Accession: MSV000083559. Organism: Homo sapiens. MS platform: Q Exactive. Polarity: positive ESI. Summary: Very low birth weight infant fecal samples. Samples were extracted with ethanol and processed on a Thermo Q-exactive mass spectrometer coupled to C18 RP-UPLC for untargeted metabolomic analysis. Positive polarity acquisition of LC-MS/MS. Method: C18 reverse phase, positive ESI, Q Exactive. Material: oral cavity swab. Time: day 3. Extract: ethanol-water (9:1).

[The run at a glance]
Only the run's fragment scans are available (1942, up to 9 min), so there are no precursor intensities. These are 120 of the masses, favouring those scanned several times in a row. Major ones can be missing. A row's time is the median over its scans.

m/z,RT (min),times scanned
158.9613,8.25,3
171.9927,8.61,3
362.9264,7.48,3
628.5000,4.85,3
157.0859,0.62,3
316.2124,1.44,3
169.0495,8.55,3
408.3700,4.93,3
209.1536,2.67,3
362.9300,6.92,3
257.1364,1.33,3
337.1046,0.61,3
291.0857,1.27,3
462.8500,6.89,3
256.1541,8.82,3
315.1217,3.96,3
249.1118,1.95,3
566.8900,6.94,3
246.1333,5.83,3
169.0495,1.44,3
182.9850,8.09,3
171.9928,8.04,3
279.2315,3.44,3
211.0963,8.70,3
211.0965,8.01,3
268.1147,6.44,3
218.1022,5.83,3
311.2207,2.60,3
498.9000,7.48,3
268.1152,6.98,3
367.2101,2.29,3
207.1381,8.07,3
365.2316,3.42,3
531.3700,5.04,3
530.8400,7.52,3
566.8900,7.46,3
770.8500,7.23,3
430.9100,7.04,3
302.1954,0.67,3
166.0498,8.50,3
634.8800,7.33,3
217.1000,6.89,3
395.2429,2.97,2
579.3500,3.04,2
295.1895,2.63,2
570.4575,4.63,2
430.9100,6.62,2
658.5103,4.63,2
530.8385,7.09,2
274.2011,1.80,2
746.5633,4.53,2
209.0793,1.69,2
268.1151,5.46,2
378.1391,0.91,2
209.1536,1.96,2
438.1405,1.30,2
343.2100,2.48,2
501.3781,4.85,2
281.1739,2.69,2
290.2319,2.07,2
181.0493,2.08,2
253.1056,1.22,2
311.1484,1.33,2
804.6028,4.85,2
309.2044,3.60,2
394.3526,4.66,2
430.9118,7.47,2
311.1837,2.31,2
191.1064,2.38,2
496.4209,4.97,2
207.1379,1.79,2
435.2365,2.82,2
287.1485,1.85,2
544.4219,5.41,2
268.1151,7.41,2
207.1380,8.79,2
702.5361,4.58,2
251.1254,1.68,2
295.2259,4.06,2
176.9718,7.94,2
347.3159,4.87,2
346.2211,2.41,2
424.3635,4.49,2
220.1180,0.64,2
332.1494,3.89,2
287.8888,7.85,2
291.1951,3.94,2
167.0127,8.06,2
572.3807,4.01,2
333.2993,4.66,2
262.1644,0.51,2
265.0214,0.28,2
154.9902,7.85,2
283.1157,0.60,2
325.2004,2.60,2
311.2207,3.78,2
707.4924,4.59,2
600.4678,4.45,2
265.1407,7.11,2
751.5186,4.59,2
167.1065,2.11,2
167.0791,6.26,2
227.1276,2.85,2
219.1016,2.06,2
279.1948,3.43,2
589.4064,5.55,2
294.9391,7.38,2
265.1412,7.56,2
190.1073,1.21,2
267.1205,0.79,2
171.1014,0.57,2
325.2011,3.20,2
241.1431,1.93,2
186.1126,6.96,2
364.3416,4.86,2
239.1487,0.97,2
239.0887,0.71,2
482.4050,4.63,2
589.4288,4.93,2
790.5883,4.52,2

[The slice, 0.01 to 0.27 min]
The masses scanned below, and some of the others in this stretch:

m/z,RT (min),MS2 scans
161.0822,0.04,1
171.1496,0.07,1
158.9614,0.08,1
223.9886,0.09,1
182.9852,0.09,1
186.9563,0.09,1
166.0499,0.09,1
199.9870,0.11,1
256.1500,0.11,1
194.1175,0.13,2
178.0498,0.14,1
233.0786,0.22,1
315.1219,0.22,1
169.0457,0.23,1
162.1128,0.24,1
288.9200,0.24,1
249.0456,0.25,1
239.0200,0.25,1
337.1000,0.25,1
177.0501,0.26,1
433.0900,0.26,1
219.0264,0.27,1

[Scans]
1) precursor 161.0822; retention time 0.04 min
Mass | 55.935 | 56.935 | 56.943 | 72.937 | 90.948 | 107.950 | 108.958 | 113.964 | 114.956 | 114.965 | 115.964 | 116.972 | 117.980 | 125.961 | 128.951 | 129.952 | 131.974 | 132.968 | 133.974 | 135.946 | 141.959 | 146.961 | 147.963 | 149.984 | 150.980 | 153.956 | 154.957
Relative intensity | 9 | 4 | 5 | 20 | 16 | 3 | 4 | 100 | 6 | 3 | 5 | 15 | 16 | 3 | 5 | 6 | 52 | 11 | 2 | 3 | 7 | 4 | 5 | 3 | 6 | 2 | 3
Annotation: Reads as inorganic or metal-containing ion. Confidence 0.80.

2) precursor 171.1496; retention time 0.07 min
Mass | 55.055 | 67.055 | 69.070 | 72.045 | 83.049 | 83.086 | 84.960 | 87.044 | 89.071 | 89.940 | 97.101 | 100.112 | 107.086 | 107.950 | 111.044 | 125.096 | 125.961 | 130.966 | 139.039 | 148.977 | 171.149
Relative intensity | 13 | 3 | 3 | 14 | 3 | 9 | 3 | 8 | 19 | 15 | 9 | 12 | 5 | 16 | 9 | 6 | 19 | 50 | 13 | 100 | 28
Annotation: Tentative composition C9H19N2O+. Some main peaks are unassigned, so the spectrum may be mixed.

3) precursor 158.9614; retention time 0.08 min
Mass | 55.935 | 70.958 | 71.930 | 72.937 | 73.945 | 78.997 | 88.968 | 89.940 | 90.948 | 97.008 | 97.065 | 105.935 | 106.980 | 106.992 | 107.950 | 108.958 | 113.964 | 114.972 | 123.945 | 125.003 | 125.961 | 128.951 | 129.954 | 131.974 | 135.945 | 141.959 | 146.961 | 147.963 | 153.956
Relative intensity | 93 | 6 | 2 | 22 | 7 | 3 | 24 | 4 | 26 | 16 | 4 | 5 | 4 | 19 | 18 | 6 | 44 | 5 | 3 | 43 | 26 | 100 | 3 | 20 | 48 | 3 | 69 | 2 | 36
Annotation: Reads as salt cluster ion. Confidence 0.80.

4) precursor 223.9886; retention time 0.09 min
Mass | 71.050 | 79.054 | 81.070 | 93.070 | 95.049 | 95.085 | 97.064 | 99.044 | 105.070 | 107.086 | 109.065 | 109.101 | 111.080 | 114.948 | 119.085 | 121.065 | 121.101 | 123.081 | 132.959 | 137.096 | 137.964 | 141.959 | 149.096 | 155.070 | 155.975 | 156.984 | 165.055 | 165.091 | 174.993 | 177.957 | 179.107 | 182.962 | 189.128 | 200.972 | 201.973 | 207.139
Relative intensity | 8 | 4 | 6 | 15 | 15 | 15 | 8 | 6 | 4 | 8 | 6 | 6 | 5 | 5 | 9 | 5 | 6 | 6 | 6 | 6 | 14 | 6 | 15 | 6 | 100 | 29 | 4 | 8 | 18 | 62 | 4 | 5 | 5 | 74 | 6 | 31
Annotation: Reads as inorganic or metal-containing ion. Confidence 0.80.

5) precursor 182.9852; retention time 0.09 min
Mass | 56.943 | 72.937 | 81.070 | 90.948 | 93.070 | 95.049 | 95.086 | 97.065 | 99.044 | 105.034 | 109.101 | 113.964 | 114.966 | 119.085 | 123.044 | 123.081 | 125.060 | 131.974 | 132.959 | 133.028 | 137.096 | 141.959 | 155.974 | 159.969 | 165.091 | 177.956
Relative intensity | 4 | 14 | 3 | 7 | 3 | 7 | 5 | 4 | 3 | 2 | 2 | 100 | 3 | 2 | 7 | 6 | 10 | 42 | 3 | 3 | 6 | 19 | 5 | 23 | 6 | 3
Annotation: Reads as inorganic or metal-containing ion. Confidence 0.80.

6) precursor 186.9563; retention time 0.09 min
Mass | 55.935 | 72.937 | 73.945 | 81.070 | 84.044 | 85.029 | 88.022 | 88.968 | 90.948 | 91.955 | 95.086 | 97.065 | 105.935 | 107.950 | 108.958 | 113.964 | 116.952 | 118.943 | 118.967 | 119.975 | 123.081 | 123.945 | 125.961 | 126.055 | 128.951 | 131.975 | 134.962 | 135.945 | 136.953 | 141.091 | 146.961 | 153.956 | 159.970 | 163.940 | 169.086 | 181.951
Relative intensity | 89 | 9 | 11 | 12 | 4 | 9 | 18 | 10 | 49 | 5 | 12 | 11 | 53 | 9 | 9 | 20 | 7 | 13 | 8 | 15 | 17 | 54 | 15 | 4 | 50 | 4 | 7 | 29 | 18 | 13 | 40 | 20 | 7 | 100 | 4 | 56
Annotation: Reads as inorganic or metal-containing ion. Confidence 0.80.

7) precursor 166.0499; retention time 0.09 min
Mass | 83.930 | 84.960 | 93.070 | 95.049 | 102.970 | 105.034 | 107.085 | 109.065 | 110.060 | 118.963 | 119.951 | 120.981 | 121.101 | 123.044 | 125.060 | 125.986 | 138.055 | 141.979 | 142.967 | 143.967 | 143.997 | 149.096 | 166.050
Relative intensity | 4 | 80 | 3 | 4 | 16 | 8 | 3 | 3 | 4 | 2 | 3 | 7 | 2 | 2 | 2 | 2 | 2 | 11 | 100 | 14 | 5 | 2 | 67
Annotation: Tentative composition C8H8NO3+. This scan alone may not settle the call. Some main peaks are unassigned, so the spectrum may be mixed.

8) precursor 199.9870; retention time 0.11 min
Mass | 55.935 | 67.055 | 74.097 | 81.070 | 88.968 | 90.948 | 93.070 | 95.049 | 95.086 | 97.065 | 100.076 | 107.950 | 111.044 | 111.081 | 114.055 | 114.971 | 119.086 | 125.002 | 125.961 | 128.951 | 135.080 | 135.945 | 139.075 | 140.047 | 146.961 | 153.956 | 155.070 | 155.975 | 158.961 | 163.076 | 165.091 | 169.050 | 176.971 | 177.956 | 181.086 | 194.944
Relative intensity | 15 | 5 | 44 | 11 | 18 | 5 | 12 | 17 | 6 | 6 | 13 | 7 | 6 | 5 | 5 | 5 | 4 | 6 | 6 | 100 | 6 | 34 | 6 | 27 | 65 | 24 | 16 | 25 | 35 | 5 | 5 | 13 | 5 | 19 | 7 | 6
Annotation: Reads as iron adduct ion (FeC5H8N2O3+). Confidence 0.95.

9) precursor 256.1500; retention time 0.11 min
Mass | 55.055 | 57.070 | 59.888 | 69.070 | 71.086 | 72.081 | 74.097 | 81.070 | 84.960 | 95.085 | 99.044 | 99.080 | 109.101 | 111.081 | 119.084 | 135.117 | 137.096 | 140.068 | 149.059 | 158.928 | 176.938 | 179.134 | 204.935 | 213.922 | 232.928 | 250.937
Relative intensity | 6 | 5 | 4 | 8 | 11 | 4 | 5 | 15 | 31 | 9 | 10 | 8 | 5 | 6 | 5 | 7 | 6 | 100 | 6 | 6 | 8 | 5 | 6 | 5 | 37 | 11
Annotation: Small ions: 137.096 C9H13O+, 71.086 C5H11+, 69.070 C5H9+, 57.070 C4H9+, 55.055 C4H7+.

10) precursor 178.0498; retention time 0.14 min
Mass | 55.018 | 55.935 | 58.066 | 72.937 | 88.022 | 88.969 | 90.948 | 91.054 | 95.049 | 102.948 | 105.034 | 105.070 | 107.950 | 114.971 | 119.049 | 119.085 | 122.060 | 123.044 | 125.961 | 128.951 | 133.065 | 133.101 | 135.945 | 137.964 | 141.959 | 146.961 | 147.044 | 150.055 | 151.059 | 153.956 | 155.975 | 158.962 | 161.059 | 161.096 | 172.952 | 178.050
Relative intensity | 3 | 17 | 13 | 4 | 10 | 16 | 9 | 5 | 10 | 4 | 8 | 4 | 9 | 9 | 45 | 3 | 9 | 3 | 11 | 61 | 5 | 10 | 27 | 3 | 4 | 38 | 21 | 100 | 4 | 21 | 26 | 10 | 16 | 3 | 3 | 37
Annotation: Tentative composition C9H8NO3+.

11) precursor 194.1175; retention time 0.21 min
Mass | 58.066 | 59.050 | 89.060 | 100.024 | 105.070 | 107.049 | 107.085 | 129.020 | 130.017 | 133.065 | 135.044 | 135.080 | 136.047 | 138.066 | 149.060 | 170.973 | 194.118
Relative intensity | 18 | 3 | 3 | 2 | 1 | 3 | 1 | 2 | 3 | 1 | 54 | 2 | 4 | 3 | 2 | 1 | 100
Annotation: Tentatively (4-carboxyphenyl)methyl-trimethylazanium, C[N+](C)(C)Cc1ccc(C(=O)O)cc1 or a related isomer (C11H16NO2, [M]+). Confidence 0.52.
Chance of each structure for C11H16NO2 [M]+: 0.38 (4-carboxyphenyl)methyl-trimethylazanium, C[N+](C)(C)Cc1ccc(C(=O)O)cc1; 0.06 (3-carboxyphenyl)methyl-trimethylazanium, C[N+](C)(C)Cc1cccc(C(=O)O)c1; 0.56 none of these
Assigned peaks: 58.066 C3H8N+ loss of C8H8O2; 59.050 C3H7O+ loss of C8H9NO; 107.049 C7H7O+ loss of C4H9NO; 135.044 C8H7O2+ loss of C3H9N; 194.118 C11H16NO2+ precursor

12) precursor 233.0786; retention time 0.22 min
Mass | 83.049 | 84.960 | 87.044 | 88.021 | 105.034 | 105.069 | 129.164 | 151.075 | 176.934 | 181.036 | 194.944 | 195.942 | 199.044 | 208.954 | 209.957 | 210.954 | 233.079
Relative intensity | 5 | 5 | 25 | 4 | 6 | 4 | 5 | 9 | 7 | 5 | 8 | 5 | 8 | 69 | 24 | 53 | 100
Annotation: Reads as inorganic or metal-containing ion. This scan alone may not settle the call. Confidence 0.78.

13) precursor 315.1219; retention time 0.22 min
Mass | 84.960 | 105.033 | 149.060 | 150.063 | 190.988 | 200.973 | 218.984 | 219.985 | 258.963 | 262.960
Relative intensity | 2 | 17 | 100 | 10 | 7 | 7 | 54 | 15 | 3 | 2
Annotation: Likely Diethylene glycol dibenzoate, O=C(OCCOCCOC(=O)c1ccccc1)c1ccccc1 or a close isomer (C18H18O5, [M+H]+). Confidence 0.77.
Chance of each structure for C18H18O5 [M+H]+: 0.44 Diethylene glycol dibenzoate, O=C(OCCOCCOC(=O)c1ccccc1)c1ccccc1; 0.56 none of these
Assigned peaks: 105.033 C7H5O+; 149.060 C9H9O2+ loss of C9H10O3

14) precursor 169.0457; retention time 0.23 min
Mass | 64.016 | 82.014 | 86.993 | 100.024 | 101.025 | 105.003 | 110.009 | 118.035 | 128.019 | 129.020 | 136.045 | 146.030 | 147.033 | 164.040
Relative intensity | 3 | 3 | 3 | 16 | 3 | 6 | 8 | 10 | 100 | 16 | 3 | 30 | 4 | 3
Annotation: Reads as magnesium adduct ion (MgC5H9N2O3+). Confidence 0.93.

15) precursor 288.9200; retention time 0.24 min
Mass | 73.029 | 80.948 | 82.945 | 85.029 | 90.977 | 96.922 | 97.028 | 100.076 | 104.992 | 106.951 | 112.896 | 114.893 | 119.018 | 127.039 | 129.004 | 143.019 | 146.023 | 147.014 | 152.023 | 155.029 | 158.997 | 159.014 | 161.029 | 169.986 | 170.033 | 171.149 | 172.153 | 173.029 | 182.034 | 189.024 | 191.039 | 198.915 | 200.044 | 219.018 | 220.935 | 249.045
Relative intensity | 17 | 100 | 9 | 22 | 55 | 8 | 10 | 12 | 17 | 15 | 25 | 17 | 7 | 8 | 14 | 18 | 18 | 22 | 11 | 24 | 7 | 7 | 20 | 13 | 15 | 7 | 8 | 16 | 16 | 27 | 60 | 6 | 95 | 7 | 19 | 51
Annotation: Reads as inorganic or metal-containing ion. This scan alone may not settle the call. Confidence 0.63.

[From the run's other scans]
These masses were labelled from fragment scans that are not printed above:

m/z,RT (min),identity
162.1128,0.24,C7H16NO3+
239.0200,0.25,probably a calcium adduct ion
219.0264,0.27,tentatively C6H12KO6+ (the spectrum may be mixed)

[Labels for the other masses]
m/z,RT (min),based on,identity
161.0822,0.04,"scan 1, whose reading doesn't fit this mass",unknown
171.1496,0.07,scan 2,tentatively C9H19N2O+ (the spectrum may be mixed)
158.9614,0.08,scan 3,probably a salt cluster ion
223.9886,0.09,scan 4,probably an inorganic or metal-containing ion
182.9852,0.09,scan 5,probably an inorganic or metal-containing ion
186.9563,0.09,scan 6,probably an inorganic or metal-containing ion
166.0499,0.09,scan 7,tentatively C8H8NO3+ (the spectrum may be mixed)
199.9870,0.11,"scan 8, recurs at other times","probably an iron adduct ion (perhaps background, or a peak's tail)"
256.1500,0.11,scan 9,unknown
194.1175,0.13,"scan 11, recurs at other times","tentatively (4-carboxyphenyl)methyl-trimethylazanium or an isomer, C11H16NO2 [M]+, usually a lab contaminant (perhaps background, or a peak's tail)"
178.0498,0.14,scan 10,tentatively C9H8NO3+
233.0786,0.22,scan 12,probably an inorganic or metal-containing ion
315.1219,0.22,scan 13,"likely Diethylene glycol dibenzoate or an isomer, C18H18O5 [M+H]+, usually a lab contaminant"
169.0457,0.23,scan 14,probably a magnesium adduct ion
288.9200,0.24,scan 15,probably an inorganic or metal-containing ion
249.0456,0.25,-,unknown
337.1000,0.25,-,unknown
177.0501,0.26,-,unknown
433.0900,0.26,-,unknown